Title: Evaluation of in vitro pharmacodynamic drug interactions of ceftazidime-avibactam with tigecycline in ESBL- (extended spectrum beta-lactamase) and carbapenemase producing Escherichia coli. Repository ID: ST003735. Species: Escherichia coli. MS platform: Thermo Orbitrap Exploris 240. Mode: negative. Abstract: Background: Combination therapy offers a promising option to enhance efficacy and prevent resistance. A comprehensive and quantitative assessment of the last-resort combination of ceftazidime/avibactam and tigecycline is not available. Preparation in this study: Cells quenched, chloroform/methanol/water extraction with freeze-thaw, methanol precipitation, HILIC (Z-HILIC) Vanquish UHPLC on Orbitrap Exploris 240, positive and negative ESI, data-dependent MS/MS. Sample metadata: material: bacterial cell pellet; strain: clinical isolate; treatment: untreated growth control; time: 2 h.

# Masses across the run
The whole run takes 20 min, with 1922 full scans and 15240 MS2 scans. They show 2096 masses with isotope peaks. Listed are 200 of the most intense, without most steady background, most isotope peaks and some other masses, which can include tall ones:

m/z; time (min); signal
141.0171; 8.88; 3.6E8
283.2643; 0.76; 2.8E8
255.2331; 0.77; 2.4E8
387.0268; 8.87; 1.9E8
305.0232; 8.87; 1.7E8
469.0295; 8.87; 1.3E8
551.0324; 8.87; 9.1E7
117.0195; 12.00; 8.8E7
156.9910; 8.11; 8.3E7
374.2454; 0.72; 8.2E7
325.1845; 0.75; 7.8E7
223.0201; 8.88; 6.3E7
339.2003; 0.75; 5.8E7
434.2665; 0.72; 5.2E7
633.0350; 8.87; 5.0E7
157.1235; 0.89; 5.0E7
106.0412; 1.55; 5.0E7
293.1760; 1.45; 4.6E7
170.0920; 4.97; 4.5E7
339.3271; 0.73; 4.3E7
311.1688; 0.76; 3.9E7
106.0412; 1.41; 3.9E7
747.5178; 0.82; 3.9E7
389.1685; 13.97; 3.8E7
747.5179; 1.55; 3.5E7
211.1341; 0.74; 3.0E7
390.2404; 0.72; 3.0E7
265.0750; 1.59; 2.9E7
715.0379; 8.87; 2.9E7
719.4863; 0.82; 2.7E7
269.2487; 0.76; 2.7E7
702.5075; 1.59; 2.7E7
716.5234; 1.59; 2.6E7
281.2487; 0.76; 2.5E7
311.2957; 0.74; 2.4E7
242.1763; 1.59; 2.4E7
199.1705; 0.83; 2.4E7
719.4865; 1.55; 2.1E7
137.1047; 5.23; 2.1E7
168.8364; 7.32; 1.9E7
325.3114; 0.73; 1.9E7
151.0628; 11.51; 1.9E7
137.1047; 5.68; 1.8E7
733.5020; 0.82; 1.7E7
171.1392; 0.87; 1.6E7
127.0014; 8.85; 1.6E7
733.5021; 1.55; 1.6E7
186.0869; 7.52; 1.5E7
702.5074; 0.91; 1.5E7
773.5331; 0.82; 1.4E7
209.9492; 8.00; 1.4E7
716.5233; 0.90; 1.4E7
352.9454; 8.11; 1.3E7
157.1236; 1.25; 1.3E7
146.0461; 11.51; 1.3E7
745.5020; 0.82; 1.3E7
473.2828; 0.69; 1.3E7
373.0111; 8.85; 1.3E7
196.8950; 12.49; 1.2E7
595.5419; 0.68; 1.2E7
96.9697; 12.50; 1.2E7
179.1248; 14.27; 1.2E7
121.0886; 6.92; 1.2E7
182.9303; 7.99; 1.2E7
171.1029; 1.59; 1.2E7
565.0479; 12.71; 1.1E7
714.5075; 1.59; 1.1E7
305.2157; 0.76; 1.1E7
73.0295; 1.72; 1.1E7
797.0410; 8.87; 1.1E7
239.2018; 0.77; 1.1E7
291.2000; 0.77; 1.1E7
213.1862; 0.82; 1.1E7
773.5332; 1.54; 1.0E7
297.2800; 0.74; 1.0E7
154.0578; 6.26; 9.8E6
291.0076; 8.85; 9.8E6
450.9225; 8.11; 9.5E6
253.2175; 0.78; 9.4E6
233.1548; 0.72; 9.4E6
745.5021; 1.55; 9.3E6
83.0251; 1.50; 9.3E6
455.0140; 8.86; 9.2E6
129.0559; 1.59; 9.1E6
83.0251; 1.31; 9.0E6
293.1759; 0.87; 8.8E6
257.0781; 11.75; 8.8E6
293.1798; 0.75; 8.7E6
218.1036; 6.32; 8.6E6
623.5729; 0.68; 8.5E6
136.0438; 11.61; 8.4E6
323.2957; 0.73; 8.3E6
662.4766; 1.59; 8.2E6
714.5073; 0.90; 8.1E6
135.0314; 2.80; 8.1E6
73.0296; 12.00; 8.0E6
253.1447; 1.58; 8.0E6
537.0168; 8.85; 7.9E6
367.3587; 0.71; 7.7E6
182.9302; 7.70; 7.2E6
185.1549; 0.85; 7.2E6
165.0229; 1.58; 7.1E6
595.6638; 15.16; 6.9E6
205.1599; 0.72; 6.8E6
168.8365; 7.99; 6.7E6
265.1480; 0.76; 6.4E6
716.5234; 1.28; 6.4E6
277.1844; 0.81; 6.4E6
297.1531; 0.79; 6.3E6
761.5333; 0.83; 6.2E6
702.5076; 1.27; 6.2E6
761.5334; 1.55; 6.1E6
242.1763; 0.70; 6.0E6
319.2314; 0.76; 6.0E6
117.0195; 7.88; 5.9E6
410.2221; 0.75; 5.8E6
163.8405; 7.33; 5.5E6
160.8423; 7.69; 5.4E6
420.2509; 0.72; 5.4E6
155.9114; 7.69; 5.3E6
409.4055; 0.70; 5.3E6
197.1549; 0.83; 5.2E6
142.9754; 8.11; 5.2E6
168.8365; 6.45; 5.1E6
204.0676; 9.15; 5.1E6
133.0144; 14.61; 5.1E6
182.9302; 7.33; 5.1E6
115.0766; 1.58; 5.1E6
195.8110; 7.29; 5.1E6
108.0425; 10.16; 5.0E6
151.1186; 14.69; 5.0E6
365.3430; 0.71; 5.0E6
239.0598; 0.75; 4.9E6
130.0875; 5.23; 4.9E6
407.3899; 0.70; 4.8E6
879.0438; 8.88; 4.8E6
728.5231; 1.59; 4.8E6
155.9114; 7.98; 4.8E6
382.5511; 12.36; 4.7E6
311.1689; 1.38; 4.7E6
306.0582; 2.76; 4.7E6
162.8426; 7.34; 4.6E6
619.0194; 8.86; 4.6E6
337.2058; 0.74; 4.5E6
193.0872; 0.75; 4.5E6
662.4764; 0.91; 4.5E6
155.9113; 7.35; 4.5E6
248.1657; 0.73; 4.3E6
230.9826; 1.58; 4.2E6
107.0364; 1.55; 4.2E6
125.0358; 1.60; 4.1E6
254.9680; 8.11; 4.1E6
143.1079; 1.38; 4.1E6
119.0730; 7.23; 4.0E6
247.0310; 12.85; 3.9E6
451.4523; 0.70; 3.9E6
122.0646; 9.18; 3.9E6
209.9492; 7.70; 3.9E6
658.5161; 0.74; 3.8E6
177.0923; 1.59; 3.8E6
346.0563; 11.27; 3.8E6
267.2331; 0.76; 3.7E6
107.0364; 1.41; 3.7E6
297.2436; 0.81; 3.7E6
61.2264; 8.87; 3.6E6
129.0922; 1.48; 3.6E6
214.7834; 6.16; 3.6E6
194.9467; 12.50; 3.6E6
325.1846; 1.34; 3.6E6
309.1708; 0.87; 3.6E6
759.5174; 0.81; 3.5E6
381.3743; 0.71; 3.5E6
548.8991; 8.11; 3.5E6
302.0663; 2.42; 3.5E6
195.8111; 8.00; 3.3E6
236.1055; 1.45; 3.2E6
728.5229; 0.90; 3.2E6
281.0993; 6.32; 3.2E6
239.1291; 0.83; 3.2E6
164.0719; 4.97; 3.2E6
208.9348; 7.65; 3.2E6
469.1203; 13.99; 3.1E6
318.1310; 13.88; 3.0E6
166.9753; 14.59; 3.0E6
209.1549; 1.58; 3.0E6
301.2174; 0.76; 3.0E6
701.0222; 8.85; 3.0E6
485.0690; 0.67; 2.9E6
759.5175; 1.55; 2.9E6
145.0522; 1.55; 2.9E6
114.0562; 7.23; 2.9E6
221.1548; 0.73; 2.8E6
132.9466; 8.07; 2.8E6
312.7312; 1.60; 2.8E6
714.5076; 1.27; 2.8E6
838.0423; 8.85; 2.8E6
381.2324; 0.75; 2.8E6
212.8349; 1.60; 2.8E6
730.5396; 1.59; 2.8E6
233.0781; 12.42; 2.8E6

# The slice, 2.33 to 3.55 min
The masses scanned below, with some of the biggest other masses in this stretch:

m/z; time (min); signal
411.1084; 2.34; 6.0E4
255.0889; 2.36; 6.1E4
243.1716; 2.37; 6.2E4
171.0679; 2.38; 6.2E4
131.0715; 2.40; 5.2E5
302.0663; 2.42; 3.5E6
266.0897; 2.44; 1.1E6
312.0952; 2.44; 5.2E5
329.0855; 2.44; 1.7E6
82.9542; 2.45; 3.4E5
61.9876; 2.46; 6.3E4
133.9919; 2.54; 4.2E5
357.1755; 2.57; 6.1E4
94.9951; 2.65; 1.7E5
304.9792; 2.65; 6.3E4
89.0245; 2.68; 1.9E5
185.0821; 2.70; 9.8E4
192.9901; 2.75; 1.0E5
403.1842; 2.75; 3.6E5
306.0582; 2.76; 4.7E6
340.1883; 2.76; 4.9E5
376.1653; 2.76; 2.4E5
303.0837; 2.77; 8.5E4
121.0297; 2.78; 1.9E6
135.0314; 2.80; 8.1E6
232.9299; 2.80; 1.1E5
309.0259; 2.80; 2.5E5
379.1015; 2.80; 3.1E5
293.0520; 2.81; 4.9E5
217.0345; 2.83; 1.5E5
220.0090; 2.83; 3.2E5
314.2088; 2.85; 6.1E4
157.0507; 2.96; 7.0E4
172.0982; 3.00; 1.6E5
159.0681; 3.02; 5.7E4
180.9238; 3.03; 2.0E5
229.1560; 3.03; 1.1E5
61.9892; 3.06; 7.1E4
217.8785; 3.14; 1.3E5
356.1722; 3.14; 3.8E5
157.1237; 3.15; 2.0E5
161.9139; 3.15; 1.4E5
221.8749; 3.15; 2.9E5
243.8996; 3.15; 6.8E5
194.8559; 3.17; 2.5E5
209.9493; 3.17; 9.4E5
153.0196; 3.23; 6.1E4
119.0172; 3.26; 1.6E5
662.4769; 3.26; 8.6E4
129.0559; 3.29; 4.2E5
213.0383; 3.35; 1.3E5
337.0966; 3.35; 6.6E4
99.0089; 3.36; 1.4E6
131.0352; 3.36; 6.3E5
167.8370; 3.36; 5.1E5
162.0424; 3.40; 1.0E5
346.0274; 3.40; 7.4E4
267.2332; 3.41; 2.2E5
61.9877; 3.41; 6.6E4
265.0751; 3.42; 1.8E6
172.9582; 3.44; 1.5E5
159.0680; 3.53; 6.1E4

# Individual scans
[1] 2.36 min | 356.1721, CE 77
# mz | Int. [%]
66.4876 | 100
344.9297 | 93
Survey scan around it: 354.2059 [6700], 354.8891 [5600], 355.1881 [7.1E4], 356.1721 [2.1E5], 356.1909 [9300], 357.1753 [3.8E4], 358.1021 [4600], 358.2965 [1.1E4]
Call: Best ion formula, uncertain: C17H26NO7-. This scan alone may not settle the call. Much of the strong signal is not assigned to this ion.

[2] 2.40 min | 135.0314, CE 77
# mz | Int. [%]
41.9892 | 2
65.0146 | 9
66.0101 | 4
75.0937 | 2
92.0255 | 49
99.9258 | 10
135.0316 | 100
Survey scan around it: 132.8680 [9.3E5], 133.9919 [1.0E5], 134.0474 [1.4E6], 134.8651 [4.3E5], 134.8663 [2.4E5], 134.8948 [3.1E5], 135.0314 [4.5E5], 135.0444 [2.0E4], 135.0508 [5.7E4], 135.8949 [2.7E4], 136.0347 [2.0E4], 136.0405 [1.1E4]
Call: The ion is C5H3N4O-.
Fragment ions: 135.0316 C5H3N4O- precursor | 92.0255 C4H2N3- loss of HNCO | 65.0146 C3HN2- loss of C2H2N2O

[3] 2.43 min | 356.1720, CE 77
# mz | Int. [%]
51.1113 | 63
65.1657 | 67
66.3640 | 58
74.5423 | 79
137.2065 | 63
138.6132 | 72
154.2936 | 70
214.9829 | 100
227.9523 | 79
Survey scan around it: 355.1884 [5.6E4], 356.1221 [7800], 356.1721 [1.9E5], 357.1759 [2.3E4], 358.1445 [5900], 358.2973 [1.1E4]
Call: Best ion formula, uncertain: C17H26NO7-. This scan alone may not settle the call. Much of the strong signal is not assigned to this ion.

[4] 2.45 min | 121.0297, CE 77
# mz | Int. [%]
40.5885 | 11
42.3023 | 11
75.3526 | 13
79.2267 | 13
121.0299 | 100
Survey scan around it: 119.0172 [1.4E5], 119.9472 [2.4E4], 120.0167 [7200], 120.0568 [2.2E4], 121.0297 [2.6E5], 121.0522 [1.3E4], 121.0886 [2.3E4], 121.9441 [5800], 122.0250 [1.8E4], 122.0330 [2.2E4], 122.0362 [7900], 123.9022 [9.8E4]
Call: The ion is C7H5O2-. This scan alone may not settle the call.

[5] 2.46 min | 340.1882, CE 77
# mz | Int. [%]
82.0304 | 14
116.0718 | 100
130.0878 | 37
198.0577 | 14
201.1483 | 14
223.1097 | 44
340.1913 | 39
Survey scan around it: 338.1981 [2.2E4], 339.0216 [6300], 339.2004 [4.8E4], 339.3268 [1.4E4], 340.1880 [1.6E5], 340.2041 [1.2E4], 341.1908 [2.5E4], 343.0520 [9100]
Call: The ion is C16H26N3O5-.
Fragment ions: 340.1913 C16H26N3O5- precursor | 223.1097 C11H15N2O3- | 130.0878 C6H12NO2- | 116.0718 C5H10NO2- | 82.0304 C4H4NO-

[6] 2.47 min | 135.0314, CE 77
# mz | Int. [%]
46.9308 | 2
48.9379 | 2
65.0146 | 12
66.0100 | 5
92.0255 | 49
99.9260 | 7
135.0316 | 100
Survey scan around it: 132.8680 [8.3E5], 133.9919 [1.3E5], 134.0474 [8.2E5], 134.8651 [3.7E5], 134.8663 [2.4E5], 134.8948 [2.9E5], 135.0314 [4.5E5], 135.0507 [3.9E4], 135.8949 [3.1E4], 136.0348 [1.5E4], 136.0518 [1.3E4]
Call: The ion is C5H3N4O-. Class: Imidazopyrimidines.
Fragment ions: 135.0316 C5H3N4O- precursor | 92.0255 C4H2N3- loss of HNCO | 65.0146 C3HN2- loss of C2H2N2O

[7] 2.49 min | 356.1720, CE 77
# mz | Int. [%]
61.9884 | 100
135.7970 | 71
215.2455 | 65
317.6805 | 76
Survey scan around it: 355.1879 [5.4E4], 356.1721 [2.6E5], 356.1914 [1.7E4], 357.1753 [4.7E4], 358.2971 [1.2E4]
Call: Best ion formula, uncertain: C17H26NO7-. Much of the strong signal is not assigned to this ion.

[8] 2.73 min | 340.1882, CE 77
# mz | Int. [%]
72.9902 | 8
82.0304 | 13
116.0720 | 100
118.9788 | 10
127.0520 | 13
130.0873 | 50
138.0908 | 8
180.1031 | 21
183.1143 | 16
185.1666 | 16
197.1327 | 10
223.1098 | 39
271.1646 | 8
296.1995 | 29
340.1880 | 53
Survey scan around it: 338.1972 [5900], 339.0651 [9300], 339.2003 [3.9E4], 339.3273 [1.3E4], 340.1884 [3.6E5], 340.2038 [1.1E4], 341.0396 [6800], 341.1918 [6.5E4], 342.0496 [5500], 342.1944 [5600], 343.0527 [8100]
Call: The ion is C16H26N3O5-.
Fragment ions: 340.1880 C16H26N3O5- precursor | 296.1995 C15H26N3O3- loss of CO2 | 223.1098 C11H15N2O3- | 185.1666 C10H21N2O- | 183.1143 C9H15N2O2- | 180.1031 C10H14NO2- | 130.0873 C6H12NO2- | 127.0520 C5H7N2O2- | 116.0720 C5H10NO2- | 82.0304 C4H4NO-

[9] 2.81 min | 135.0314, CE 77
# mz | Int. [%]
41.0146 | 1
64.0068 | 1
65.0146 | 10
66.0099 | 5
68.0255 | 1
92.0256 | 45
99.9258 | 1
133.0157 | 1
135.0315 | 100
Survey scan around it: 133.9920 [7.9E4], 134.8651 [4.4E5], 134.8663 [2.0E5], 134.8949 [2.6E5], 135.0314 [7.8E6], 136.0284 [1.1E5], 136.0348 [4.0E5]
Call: The ion is C5H3N4O-. Class: Imidazopyrimidines.
Fragment ions: 135.0315 C5H3N4O- precursor | 92.0256 C4H2N3- loss of HNCO | 65.0146 C3HN2- loss of C2H2N2O

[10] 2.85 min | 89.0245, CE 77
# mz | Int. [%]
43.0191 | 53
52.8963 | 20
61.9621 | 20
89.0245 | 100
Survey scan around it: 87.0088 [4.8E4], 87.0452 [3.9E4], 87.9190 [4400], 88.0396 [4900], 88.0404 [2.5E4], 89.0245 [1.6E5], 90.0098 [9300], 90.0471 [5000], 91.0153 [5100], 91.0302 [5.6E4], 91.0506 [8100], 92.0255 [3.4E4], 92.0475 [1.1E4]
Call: The ion is C3H5O3-.
Fragment ions: 89.0245 C3H5O3- precursor | 43.0191 C2H3O- loss of CH2O2

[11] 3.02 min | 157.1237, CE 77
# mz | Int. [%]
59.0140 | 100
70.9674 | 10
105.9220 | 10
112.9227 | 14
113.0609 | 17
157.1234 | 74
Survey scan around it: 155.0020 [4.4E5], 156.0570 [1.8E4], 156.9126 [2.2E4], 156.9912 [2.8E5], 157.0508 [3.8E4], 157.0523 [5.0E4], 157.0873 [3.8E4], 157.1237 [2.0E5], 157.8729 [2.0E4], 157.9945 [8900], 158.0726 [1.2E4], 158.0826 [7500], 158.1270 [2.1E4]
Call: C9H17O2-; most likely C9H18O2 as [M-H]-. No structure assigned.
Fragment ions: 157.1234 C9H17O2- precursor | 113.0609 C6H9O2- loss of C3H8 | 59.0140 C2H3O2- loss of C7H14

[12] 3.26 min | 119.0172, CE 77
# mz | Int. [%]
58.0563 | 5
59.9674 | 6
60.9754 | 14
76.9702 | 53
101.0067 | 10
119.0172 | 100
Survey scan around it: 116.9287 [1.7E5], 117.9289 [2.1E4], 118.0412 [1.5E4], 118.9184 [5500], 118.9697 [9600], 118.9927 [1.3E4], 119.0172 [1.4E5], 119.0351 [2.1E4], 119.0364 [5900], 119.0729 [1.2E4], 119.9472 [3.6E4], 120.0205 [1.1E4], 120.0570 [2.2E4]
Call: Best ion formula, uncertain: C4H7O2S-. Class: Sulfonyls.
Fragment ions: 119.0172 C4H7O2S- precursor | 101.0067 C4H5OS- loss of H2O | 76.9702 CHO2S- loss of C3H6 | 60.9754 CHOS- loss of C3H6O

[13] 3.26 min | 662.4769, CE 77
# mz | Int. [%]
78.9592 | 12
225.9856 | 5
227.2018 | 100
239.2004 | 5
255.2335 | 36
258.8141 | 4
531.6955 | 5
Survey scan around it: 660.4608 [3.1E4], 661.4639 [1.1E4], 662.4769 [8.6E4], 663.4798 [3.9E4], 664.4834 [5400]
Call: C35H69NO8P-; most likely C35H70NO8P as [M-H]-. No structure assigned. Class: Glycerophospholipids.
Fragment ions: 255.2335 C16H31O2- | 227.2018 C14H27O2- | 78.9592 O3P-

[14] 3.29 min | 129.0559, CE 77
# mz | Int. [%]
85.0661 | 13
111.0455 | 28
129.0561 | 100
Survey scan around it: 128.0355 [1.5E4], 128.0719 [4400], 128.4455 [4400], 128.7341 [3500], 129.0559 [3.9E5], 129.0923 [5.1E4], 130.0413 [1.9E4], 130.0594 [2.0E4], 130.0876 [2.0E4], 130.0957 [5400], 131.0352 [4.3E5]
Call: C6H9O3-; most likely C6H10O3 as [M-H]-. No structure assigned.
Fragment ions: 129.0561 C6H9O3- precursor | 111.0455 C6H7O2- loss of H2O | 85.0661 C5H9O- loss of CO2
Chance of each structure for C6H10O3 [M-H]-: 8% 6-Oxohexanoic acid, O=CCCCCC(=O)O | 5% 4-keto-n-caproic acid, CCC(=O)CCC(=O)O | 3% 2-methyl-4-oxopentanoic acid, CC(=O)CC(C)C(=O)O | 84% none of these

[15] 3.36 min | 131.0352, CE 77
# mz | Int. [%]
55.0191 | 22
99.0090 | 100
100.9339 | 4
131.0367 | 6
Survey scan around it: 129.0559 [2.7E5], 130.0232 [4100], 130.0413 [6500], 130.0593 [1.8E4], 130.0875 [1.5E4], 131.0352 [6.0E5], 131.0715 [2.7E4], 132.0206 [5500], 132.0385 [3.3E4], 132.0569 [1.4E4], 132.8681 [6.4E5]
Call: The ion is C5H7O4-.
Fragment ions: 99.0090 C4H3O3- loss of CH4O | 55.0191 C3H3O- loss of C2H4O3

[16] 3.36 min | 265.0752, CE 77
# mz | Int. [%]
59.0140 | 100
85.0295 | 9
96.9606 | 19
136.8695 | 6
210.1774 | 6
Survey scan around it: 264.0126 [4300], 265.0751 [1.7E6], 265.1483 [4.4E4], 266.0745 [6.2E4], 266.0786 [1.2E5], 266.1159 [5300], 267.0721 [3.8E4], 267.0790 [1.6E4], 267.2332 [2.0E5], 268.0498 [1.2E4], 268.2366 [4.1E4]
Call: C10H17O6S-; most likely C10H18O6S as [M-H]-. No structure assigned. This scan alone may not settle the call.
Fragment ions: 96.9606 HO4S- | 85.0295 C4H5O2- | 59.0140 C2H3O2-

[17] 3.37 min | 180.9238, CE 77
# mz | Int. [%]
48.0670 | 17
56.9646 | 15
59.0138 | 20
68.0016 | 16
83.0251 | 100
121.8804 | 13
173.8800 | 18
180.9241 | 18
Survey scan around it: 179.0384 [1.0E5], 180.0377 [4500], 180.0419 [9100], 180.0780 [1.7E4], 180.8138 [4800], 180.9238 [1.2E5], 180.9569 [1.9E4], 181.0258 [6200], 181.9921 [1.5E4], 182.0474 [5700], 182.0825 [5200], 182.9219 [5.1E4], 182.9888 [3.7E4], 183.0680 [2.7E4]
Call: No confident match or formula.

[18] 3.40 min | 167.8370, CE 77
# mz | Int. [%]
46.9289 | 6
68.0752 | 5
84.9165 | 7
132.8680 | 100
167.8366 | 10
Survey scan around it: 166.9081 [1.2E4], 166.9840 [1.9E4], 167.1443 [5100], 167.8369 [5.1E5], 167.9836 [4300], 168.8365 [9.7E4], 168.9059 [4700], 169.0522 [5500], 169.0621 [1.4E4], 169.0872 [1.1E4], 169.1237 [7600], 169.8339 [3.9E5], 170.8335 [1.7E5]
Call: Reads as inorganic or metal-containing ion.

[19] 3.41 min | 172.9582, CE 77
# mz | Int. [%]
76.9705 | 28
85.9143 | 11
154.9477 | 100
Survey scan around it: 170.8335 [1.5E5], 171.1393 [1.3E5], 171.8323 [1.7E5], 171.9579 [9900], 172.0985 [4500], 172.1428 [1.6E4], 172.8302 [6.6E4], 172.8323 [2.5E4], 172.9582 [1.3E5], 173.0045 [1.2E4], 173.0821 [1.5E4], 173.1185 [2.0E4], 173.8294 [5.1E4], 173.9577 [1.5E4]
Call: The ion is C2H5O5S2-. This scan alone may not settle the call. The spectrum may be mixed.
Fragment ions: 154.9477 C2H3O4S2- loss of H2O | 76.9705 CHO2S- loss of CH4O3S

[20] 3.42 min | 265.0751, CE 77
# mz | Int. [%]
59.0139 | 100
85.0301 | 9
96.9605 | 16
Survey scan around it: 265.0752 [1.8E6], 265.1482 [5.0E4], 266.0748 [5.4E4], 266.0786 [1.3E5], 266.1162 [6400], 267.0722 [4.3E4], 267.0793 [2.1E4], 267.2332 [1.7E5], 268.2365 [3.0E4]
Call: C10H17O6S-; most likely C10H18O6S as [M-H]-. No structure assigned. This scan alone may not settle the call.
Fragment ions: 96.9605 HO4S- | 85.0301 C4H5O2- | 59.0139 C2H3O2-

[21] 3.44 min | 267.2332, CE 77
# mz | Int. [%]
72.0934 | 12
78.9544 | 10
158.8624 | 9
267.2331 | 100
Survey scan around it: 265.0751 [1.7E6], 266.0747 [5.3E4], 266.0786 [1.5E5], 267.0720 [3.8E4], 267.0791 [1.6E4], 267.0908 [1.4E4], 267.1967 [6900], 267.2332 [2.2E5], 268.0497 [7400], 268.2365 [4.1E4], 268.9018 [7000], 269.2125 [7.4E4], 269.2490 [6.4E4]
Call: Best ion formula, uncertain: C17H31O2-.

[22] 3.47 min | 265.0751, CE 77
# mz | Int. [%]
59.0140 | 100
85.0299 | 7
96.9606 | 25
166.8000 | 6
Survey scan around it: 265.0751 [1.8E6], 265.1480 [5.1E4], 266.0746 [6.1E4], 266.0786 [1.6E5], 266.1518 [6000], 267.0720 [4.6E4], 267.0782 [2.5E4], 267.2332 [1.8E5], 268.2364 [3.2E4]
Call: C10H17O6S-; most likely C10H18O6S as [M-H]-. No structure assigned. This scan alone may not settle the call.
Fragment ions: 96.9606 HO4S- | 85.0299 C4H5O2- | 59.0140 C2H3O2-

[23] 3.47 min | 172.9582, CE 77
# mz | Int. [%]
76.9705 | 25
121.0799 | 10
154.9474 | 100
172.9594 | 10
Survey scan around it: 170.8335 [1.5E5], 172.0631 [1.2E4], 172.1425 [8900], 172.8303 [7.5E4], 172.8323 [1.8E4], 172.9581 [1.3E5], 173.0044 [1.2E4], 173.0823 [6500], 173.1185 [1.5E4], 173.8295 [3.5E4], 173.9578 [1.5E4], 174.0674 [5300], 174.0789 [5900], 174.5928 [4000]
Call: The ion is C2H5O5S2-. This scan alone may not settle the call.
Fragment ions: 172.9594 C2H5O5S2- precursor | 154.9474 C2H3O4S2- loss of H2O | 76.9705 CHO2S- loss of CH4O3S

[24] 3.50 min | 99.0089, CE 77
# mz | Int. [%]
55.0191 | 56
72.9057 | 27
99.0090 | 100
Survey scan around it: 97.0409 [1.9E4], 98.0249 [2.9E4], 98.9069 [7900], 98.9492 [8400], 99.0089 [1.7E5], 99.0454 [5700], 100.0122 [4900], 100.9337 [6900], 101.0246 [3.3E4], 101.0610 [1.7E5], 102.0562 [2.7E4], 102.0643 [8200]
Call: C4H3O3-; most likely C4H4O3 as [M-H]-. No structure assigned.
Fragment ions: 99.0090 C4H3O3- precursor | 55.0191 C3H3O- loss of CO2
Chance of each structure for C4H4O3 [M-H]-: 15% Succinic anhydride, O=C1CCC(=O)O1 | 3% O=C(O)C1=CC1O (in silico) | 82% none of these

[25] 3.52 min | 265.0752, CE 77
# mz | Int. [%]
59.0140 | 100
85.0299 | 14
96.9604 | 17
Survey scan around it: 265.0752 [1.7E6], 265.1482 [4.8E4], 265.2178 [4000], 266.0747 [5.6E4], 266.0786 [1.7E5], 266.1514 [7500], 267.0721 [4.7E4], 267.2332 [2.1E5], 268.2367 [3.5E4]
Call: C10H17O6S-; most likely C10H18O6S as [M-H]-. No structure assigned. This scan alone may not settle the call.
Fragment ions: 96.9604 HO4S- | 85.0299 C4H5O2- | 59.0140 C2H3O2-

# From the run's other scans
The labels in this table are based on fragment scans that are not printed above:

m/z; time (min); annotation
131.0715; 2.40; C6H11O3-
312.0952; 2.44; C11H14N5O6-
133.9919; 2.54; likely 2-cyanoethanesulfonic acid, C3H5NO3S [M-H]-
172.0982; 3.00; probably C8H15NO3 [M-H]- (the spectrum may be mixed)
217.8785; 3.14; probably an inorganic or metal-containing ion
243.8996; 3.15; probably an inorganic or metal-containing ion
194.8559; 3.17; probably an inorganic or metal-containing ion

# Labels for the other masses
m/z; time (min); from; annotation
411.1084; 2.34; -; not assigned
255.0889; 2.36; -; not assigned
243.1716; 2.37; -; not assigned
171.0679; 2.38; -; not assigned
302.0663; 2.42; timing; probably [M+Cl]- of the molecule that gives 312.0952 (C10H13N5O4)
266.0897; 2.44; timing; probably [M-H]- of the molecule that gives 312.0952 (C10H13N5O4)
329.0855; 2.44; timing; probably [M+NO3]- of the molecule that gives 312.0952 (C10H13N5O4)
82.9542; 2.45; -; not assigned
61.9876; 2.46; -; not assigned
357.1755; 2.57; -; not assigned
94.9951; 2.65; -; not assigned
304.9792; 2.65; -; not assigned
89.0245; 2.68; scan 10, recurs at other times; C3H5O3- (perhaps background, or a peak's tail)
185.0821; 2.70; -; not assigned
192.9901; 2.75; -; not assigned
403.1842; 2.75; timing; probably [M+NO3]- of the molecule that gives 340.1883 (C16H27N3O5)
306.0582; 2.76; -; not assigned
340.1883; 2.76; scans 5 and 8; C16H26N3O5-, which with 376.1653 and 403.1842 fits [M-H]- of C16H27N3O5
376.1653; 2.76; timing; probably [M+Cl]- of the molecule that gives 340.1883 (C16H27N3O5)
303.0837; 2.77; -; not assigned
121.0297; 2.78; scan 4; probably C7H5O2-
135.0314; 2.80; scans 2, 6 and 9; C5H3N4O-, which with 217.0345 and 293.0520 fits [M-H]- of C5H4N4O
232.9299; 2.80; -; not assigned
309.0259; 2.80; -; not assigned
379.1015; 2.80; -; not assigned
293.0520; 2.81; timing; probably [2M+Na-2H]- of the molecule that gives 135.0314 (C5H4N4O)
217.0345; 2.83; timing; probably [M-H+CH3COONa]- of the molecule that gives 135.0314 (C5H4N4O)
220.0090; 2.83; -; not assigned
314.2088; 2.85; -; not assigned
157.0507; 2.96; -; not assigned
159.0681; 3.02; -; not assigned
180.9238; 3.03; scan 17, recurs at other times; not assigned (perhaps background, or a peak's tail)
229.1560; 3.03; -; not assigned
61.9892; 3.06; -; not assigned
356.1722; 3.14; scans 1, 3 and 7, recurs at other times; tentatively C17H26NO7- (the spectrum may be mixed) (perhaps background, or a peak's tail)
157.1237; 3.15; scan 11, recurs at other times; probably C9H18O2 [M-H]- (perhaps background, or a peak's tail)
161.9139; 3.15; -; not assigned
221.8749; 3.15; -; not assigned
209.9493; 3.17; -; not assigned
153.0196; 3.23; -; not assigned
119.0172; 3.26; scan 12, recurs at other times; tentatively C4H7O2S- (perhaps background, or a peak's tail)
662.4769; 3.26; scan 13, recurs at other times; probably C35H70NO8P [M-H]- (perhaps background, or a peak's tail)
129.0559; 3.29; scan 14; probably C6H10O3 [M-H]-
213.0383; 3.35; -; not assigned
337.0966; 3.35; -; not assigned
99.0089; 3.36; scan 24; probably C4H4O3 [M-H]-
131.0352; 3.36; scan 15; C5H7O4-
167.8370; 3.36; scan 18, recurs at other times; probably an inorganic or metal-containing ion (perhaps background, or a peak's tail)
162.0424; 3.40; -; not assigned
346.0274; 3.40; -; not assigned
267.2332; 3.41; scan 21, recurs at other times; tentatively C17H31O2- (perhaps background, or a peak's tail)
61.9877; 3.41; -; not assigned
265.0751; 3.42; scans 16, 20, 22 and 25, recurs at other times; probably C10H18O6S [M-H]- (perhaps background, or a peak's tail)
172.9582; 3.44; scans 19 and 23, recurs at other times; probably C2H5O5S2- (the spectrum may be mixed) (perhaps background, or a peak's tail)
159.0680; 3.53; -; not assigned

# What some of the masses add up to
- At 2.44 min, 4 masses probably come from one molecule, C10H13N5O4: 312.0952 [M+HCOO]-, 266.0897 [M-H]-, 302.0663 [M+Cl]- and 329.0855 [M+NO3]-.
- At 2.76 min, 3 masses probably come from one molecule, C16H27N3O5: 340.1883 [M-H]-, 376.1653 [M+Cl]- and 403.1842 [M+NO3]-.
- At 2.80 min, 3 masses probably come from one molecule, C5H4N4O: 135.0314 [M-H]-, 217.0345 [M-H+CH3COONa]- and 293.0520 [2M+Na-2H]-.